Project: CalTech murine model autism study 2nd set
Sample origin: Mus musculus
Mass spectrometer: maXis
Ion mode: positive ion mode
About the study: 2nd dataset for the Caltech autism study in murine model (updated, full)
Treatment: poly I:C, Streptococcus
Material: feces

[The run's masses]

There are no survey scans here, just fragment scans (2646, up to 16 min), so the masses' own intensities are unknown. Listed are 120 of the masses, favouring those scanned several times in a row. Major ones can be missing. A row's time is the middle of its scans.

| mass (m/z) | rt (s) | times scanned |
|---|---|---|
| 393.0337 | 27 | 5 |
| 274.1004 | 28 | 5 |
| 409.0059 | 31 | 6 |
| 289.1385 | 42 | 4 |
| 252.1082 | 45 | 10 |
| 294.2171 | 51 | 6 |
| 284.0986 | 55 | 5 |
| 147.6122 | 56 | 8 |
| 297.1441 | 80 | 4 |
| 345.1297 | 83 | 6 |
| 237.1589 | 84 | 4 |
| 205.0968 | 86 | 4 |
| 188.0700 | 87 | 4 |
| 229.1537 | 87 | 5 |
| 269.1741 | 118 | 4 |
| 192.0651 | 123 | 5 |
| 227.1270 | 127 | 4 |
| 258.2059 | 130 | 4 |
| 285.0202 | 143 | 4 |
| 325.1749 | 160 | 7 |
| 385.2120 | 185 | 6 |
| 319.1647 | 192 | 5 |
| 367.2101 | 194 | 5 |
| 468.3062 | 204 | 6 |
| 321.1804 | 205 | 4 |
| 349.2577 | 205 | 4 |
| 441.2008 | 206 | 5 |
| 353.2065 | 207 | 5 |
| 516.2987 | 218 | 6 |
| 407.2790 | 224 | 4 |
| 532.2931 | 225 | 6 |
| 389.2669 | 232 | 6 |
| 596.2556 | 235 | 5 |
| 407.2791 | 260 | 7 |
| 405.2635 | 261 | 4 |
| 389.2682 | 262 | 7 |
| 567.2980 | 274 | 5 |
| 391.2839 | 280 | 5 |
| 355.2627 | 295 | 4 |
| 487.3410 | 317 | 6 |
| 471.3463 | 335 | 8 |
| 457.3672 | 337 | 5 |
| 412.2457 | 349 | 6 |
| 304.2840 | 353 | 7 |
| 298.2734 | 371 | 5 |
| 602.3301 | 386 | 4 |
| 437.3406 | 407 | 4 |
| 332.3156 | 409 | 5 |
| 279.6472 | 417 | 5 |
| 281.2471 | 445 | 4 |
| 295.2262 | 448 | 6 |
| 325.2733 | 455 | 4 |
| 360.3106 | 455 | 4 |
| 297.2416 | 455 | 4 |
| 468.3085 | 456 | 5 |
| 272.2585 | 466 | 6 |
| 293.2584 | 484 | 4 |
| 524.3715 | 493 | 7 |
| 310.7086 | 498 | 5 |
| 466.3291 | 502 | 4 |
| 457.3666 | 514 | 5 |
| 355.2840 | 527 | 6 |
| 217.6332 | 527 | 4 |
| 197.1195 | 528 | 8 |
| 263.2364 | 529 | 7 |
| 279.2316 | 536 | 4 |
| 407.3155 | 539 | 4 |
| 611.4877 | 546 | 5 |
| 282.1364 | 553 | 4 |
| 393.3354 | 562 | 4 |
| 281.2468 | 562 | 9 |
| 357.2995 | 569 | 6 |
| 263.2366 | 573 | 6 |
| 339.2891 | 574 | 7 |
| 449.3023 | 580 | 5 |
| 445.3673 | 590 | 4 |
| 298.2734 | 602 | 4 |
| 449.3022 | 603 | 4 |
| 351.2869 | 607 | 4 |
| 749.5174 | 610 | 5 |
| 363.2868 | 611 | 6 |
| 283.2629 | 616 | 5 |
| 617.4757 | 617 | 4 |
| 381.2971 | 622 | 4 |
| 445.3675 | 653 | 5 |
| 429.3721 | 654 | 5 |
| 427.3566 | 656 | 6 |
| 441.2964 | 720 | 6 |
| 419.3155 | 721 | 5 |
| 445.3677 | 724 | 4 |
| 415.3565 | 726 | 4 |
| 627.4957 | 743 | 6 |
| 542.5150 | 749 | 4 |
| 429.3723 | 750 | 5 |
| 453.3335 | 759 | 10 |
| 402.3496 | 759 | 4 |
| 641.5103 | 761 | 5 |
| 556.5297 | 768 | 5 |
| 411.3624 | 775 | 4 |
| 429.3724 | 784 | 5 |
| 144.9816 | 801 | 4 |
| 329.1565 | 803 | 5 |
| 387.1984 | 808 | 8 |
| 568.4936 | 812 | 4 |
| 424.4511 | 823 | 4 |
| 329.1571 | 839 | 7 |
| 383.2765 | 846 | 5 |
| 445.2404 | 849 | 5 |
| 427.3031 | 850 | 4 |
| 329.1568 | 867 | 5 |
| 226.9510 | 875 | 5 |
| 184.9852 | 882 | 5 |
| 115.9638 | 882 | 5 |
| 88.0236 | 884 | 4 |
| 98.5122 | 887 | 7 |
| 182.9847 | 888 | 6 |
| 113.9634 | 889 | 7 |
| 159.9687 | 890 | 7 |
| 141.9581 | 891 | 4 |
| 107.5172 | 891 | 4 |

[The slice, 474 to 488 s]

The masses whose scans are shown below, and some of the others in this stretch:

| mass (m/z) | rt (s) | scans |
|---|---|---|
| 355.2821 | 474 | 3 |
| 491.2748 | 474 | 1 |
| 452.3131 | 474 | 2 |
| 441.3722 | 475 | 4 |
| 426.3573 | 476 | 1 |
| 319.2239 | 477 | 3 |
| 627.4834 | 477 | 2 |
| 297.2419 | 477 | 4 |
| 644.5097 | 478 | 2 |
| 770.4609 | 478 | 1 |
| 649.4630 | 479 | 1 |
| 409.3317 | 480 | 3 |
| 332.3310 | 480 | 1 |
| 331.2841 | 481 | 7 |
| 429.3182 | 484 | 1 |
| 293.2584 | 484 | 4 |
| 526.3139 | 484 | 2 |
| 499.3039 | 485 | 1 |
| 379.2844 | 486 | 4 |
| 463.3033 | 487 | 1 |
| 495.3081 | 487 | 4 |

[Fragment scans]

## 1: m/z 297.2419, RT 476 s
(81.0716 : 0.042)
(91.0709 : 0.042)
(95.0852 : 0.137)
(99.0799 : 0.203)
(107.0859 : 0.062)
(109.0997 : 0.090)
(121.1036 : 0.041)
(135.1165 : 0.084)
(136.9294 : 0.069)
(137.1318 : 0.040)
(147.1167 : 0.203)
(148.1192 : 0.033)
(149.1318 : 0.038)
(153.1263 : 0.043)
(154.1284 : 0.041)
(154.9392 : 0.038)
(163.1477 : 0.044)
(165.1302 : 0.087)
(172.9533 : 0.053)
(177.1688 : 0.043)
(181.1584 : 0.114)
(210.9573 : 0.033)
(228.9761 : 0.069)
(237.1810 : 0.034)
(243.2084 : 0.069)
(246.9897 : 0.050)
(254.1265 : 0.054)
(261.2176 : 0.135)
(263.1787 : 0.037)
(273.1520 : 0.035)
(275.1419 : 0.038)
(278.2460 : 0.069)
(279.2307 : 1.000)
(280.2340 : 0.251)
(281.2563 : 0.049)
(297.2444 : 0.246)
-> Composition C18H33O3+; not identified further. A better scan would help confirm this.
Peak assignments: 297.2444 = C18H33O3+ (precursor) | 279.2307 = C18H31O2+ | 181.1584 = C12H21O+ | 163.1477 = C12H19+ | 153.1263 = C10H17O+ | 147.1167 = C11H15+ | 135.1165 = C10H15+ | 107.0859 = C8H11+ | 99.0799 = C6H11O+ | 95.0852 = C7H11+

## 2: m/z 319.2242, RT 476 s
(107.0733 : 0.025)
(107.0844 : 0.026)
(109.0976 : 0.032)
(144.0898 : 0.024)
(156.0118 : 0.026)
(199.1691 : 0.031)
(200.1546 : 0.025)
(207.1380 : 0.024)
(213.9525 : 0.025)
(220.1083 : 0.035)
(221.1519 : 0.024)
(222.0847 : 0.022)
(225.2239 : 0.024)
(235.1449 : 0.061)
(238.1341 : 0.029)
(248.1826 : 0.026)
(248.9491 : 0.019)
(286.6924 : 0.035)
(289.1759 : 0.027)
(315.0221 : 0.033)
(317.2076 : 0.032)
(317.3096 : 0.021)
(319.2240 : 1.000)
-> Composition C18H32NaO3+; not identified further. Another ion of the same compound would help confirm this.

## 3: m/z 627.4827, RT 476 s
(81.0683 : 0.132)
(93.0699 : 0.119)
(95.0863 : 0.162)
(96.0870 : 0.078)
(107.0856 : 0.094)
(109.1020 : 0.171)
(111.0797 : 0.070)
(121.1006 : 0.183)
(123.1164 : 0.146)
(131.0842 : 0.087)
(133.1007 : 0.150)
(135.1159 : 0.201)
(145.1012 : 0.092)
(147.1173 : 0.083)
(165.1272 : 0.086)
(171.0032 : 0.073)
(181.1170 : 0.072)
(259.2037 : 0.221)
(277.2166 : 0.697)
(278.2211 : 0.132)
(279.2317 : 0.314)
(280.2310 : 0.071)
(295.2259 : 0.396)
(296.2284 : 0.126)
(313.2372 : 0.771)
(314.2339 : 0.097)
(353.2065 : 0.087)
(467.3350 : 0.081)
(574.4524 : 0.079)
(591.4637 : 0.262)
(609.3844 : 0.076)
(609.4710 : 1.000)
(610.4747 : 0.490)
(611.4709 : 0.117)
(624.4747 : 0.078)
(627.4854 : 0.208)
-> Likely formula C36H66O8 ([M+H]+, ion C36H67O8+).
Peak assignments: 627.4854 = C36H67O8+ (precursor) | 609.4710 = C36H65O7+ | 467.3350 = C27H47O6+ | 313.2372 = C18H33O4+ | 295.2259 = C18H31O3+ | 279.2317 = C18H31O2+ | 277.2166 = C18H29O2+ | 165.1272 = C11H17O+ | 147.1173 = C11H15+ | 145.1012 = C11H13+ | 135.1159 = C10H15+ | 133.1007 = C10H13+ | 123.1164 = C9H15+ | 121.1006 = C9H13+ | 111.0797 = C7H11O+ | 109.1020 = C8H13+ | 107.0856 = C8H11+ | 95.0863 = C7H11+ | 93.0699 = C7H9+

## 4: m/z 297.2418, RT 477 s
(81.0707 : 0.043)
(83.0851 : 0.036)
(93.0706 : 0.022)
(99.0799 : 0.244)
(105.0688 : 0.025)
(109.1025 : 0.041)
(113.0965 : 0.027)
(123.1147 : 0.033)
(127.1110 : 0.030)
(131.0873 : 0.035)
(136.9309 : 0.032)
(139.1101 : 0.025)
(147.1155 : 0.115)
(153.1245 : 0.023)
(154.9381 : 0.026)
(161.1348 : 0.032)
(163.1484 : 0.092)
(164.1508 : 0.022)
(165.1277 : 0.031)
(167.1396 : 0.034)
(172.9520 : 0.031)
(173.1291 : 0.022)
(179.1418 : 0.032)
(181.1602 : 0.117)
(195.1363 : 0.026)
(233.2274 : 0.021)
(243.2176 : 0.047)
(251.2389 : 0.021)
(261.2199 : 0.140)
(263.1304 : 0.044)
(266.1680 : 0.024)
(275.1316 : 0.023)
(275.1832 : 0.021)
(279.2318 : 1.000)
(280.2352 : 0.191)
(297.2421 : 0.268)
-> Composition C18H33O3+; not identified further. A better scan would help confirm this.
Peak assignments: 297.2421 = C18H33O3+ (precursor) | 279.2318 = C18H31O2+ | 261.2199 = C18H29O+ | 163.1484 = C12H19+ | 99.0799 = C6H11O+ | 81.0707 = C6H9+

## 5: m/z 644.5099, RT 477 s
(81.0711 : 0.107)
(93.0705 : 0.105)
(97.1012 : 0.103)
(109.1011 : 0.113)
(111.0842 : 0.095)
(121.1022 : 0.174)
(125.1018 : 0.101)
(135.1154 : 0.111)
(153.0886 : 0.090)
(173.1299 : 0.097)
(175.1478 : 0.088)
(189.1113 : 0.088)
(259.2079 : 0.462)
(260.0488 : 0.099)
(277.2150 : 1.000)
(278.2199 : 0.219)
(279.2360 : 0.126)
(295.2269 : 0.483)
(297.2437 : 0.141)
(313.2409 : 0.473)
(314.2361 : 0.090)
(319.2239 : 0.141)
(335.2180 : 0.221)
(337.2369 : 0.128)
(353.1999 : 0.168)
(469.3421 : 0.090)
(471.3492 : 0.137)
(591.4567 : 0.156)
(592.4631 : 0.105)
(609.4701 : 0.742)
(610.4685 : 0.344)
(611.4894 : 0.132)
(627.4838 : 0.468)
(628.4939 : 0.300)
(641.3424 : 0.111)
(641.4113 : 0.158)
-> Elutes with scan 3, and the two masses fit one molecule, C36H66O8, as [M+H]+ there and [M+NH4]+ here. The ion is then C36H70NO8+.
Peak assignments: 627.4838 = C36H67O8+ | 610.4685 = C35H64NO7+ | 609.4701 = C36H65O7+ | 337.2369 = C20H33O4+ | 313.2409 = C21H31NO+• | 297.2437 = C21H31N+• | 295.2269 = C18H31O3+ | 277.2150 = C18H29O2+ | 189.1113 = C9H17O4+ | 175.1478 = C13H19+ | 109.1011 = C8H13+ | 97.1012 = C7H13+ | 93.0705 = C7H9+

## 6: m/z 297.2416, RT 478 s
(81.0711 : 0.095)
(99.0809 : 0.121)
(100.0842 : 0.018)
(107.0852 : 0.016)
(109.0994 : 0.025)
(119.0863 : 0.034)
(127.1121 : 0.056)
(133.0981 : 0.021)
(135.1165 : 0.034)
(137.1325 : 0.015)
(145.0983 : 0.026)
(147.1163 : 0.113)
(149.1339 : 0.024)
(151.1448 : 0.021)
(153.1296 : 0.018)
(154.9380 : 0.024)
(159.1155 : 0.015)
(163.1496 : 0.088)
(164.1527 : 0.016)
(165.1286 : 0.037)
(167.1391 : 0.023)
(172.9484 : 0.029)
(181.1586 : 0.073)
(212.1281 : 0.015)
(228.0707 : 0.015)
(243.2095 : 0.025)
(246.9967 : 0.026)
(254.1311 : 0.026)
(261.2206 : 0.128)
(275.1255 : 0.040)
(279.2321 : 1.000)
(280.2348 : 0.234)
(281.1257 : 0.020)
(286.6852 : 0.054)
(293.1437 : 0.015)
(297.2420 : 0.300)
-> Likely formula C18H32O3 ([M+H]+, ion C18H33O3+).
Peak assignments: 297.2420 = C18H33O3+ (precursor) | 279.2321 = C18H31O2+ | 261.2206 = C18H29O+ | 181.1586 = C12H21O+ | 147.1163 = C11H15+ | 127.1121 = C8H15O+ | 99.0809 = C6H11O+

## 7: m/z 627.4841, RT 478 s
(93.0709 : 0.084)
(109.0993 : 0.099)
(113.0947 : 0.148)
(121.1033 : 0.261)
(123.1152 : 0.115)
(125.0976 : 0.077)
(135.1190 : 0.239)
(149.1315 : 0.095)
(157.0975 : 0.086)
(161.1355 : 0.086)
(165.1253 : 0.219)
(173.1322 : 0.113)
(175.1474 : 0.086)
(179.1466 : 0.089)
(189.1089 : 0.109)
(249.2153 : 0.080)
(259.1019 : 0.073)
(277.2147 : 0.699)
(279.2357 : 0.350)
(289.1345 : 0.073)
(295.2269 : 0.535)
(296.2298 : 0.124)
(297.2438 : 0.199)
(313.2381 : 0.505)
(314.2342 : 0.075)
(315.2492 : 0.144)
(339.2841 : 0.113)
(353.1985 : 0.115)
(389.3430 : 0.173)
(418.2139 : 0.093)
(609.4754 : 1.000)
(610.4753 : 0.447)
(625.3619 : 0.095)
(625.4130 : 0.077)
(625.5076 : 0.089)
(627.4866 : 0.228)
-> Best ion formula, uncertain: C36H67O8+. A better scan would help confirm this.

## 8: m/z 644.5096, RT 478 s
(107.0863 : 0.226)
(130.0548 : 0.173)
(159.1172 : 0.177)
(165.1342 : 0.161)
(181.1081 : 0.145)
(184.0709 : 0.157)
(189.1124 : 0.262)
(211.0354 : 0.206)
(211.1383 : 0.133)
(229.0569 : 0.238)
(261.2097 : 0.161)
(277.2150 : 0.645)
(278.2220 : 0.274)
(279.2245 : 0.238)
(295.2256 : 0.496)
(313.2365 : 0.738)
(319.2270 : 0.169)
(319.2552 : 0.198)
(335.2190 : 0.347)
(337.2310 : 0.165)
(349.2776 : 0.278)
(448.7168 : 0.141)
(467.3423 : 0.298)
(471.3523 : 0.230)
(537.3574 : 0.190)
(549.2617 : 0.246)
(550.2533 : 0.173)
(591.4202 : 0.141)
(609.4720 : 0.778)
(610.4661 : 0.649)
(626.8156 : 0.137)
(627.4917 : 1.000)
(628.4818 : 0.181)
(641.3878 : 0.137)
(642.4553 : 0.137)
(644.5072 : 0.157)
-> Elutes with scan 3, and together they fit one molecule, C36H66O8, as [M+H]+ there and [M+NH4]+ here. That would make the ion C36H70NO8+.

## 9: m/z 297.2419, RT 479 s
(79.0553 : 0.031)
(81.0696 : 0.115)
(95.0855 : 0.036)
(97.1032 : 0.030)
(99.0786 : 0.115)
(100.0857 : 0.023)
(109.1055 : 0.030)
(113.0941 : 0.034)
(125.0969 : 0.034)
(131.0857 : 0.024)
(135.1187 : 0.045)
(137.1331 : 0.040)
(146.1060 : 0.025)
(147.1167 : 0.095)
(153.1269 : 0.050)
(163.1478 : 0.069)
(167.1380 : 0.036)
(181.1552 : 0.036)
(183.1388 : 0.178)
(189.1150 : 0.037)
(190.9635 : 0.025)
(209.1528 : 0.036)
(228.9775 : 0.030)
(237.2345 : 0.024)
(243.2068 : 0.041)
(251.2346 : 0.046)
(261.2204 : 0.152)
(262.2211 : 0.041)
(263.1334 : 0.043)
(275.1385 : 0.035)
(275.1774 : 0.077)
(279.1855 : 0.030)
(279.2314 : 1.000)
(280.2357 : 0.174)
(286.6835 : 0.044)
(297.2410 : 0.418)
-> Likely formula C18H32O3 ([M+H]+, ion C18H33O3+).
Peak assignments: 297.2410 = C18H33O3+ (precursor) | 279.2314 = C18H31O2+ | 261.2204 = C18H29O+ | 163.1478 = C12H19+ | 153.1269 = C10H17O+ | 147.1167 = C11H15+ | 137.1331 = C10H17+ | 81.0696 = C6H9+

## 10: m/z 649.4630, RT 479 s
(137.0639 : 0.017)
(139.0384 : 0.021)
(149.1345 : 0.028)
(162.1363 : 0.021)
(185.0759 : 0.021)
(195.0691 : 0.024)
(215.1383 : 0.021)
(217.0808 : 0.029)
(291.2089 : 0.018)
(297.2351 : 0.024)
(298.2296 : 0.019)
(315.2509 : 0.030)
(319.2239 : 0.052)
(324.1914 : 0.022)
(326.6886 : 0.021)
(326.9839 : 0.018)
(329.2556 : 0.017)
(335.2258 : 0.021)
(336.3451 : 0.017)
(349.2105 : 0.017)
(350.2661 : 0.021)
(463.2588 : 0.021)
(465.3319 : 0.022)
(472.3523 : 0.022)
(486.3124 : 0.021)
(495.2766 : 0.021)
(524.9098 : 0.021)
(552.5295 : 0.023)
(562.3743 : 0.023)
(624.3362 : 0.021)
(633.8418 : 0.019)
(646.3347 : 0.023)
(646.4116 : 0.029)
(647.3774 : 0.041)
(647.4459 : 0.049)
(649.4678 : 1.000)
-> Appears at about the same time as scan 3, and the two masses fit one molecule, C36H66O8, as [M+H]+ there and [M+Na]+ here. So this ion is probably C36H66NaO8+.

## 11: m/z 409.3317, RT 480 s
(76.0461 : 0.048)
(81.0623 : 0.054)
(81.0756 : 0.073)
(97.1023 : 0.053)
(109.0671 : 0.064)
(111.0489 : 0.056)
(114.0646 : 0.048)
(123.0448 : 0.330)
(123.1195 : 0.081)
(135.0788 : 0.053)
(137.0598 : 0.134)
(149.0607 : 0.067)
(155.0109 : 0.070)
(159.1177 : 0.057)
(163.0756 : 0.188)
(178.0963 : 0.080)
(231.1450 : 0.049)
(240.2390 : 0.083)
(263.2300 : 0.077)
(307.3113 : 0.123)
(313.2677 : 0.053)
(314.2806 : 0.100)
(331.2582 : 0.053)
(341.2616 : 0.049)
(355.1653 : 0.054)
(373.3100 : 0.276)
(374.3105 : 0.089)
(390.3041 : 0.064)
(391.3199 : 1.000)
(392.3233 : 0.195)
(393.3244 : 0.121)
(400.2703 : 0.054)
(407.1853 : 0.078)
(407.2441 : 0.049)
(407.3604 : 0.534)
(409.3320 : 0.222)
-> Best ion formula, uncertain: C25H45O4+.
Peak assignments: 409.3320 = C25H45O4+ (precursor) | 391.3199 = C25H43O3+ | 373.3100 = C25H41O2+ | 163.0756 = C10H11O2+ | 137.0598 = C8H9O2+ | 123.0448 = C7H7O2+

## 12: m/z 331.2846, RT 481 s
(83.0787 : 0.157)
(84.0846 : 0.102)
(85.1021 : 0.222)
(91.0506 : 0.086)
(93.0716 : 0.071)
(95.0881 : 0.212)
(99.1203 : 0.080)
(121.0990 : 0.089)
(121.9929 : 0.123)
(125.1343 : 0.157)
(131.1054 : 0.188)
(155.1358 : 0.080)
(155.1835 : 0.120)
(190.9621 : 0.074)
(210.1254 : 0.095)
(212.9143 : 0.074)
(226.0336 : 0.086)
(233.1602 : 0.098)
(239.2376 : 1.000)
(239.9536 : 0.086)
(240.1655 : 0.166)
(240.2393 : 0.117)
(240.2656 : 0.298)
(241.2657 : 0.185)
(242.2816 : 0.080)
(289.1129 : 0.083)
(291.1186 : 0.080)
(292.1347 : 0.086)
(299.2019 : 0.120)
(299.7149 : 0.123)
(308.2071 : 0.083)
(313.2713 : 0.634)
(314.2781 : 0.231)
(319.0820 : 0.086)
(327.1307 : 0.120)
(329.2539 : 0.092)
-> Composition C19H39O4+; not identified further.

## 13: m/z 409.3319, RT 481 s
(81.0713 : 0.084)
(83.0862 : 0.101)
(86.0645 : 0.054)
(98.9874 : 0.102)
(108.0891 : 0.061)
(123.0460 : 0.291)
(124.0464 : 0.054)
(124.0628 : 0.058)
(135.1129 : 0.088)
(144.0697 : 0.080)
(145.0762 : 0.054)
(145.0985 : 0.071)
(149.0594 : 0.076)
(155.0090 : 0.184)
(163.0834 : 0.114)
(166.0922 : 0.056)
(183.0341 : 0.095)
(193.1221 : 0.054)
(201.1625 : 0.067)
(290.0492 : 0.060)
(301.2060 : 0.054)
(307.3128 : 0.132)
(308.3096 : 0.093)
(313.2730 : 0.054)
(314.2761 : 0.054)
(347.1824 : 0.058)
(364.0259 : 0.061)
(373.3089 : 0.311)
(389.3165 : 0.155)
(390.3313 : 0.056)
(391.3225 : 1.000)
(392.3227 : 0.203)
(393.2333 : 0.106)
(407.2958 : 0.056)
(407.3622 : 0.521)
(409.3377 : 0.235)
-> Composition C25H45O4+; not identified further. A better scan would help confirm this.

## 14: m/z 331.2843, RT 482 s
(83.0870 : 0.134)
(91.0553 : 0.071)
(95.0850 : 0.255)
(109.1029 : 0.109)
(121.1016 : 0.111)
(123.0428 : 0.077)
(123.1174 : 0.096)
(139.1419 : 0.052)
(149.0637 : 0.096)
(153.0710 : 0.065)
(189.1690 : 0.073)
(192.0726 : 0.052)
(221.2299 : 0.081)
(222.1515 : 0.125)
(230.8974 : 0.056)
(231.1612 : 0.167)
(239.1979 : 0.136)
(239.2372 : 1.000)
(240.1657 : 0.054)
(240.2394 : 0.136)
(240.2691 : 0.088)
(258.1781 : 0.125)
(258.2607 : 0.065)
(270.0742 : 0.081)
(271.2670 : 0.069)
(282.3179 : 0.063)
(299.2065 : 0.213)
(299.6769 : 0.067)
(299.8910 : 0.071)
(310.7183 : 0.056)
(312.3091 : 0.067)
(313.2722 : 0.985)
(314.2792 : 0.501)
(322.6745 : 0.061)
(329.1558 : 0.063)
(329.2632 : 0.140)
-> Tentatively the lipid MG 16:0 (C19H38O4, [M+H]+).
Peak assignments: 313.2722 = C19H37O3+ | 239.2372 = C16H31O+ | 123.1174 = C9H15+ | 121.1016 = C9H13+ | 95.0850 = C7H11+

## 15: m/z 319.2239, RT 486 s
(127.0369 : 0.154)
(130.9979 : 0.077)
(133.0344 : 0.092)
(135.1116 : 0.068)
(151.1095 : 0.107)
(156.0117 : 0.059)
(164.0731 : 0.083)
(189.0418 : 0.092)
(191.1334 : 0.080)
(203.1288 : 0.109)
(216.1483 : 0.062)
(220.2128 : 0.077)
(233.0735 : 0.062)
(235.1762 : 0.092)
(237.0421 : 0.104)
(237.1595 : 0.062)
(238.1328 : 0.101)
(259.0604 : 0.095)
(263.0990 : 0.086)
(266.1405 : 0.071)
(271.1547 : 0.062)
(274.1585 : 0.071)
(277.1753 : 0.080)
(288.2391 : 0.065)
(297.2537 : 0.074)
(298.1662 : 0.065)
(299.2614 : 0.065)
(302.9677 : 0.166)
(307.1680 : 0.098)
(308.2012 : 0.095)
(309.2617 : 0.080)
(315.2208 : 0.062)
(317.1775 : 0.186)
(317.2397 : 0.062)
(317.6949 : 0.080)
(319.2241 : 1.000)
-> Elutes with scan 6, and the two masses fit one molecule, C18H32O3, as [M+H]+ there and [M+Na]+ here. That would make the ion C18H32NaO3+.

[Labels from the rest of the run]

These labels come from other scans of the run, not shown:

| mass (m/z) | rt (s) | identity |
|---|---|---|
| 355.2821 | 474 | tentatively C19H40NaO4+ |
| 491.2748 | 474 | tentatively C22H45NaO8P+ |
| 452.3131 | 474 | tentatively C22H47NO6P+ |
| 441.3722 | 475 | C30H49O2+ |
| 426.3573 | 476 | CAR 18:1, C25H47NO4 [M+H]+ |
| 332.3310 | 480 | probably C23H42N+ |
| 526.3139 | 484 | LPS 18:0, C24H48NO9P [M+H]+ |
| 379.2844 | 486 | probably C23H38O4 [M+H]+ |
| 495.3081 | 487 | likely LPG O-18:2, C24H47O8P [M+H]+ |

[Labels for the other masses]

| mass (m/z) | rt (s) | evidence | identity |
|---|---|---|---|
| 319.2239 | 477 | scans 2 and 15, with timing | probably [M+Na]+ of the molecule that gives 297.2419 (C18H32O3) |
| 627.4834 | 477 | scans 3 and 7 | probably C36H66O8 [M+H]+ |
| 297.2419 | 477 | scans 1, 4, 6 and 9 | probably C18H32O3 [M+H]+ |
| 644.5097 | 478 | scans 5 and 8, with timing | probably [M+NH4]+ of the molecule that gives 627.4834 (C36H66O8) |
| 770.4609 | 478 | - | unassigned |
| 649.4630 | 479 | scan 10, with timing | probably [M+Na]+ of the molecule that gives 627.4834 (C36H66O8) |
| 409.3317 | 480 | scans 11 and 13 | tentatively C25H45O4+ |
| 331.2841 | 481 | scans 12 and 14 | tentatively MG 16:0, C19H38O4 [M+H]+ |
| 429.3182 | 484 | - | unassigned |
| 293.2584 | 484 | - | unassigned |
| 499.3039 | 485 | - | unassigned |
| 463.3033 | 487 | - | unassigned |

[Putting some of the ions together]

- At 477 s, 3 masses probably come from one molecule, C36H66O8: 627.4834 [M+H]+, 649.4630 [M+Na]+ and 644.5097 [M+NH4]+.
- At 477 s, 2 masses probably come from one molecule, C18H32O3: 297.2419 [M+H]+ and 319.2239 [M+Na]+.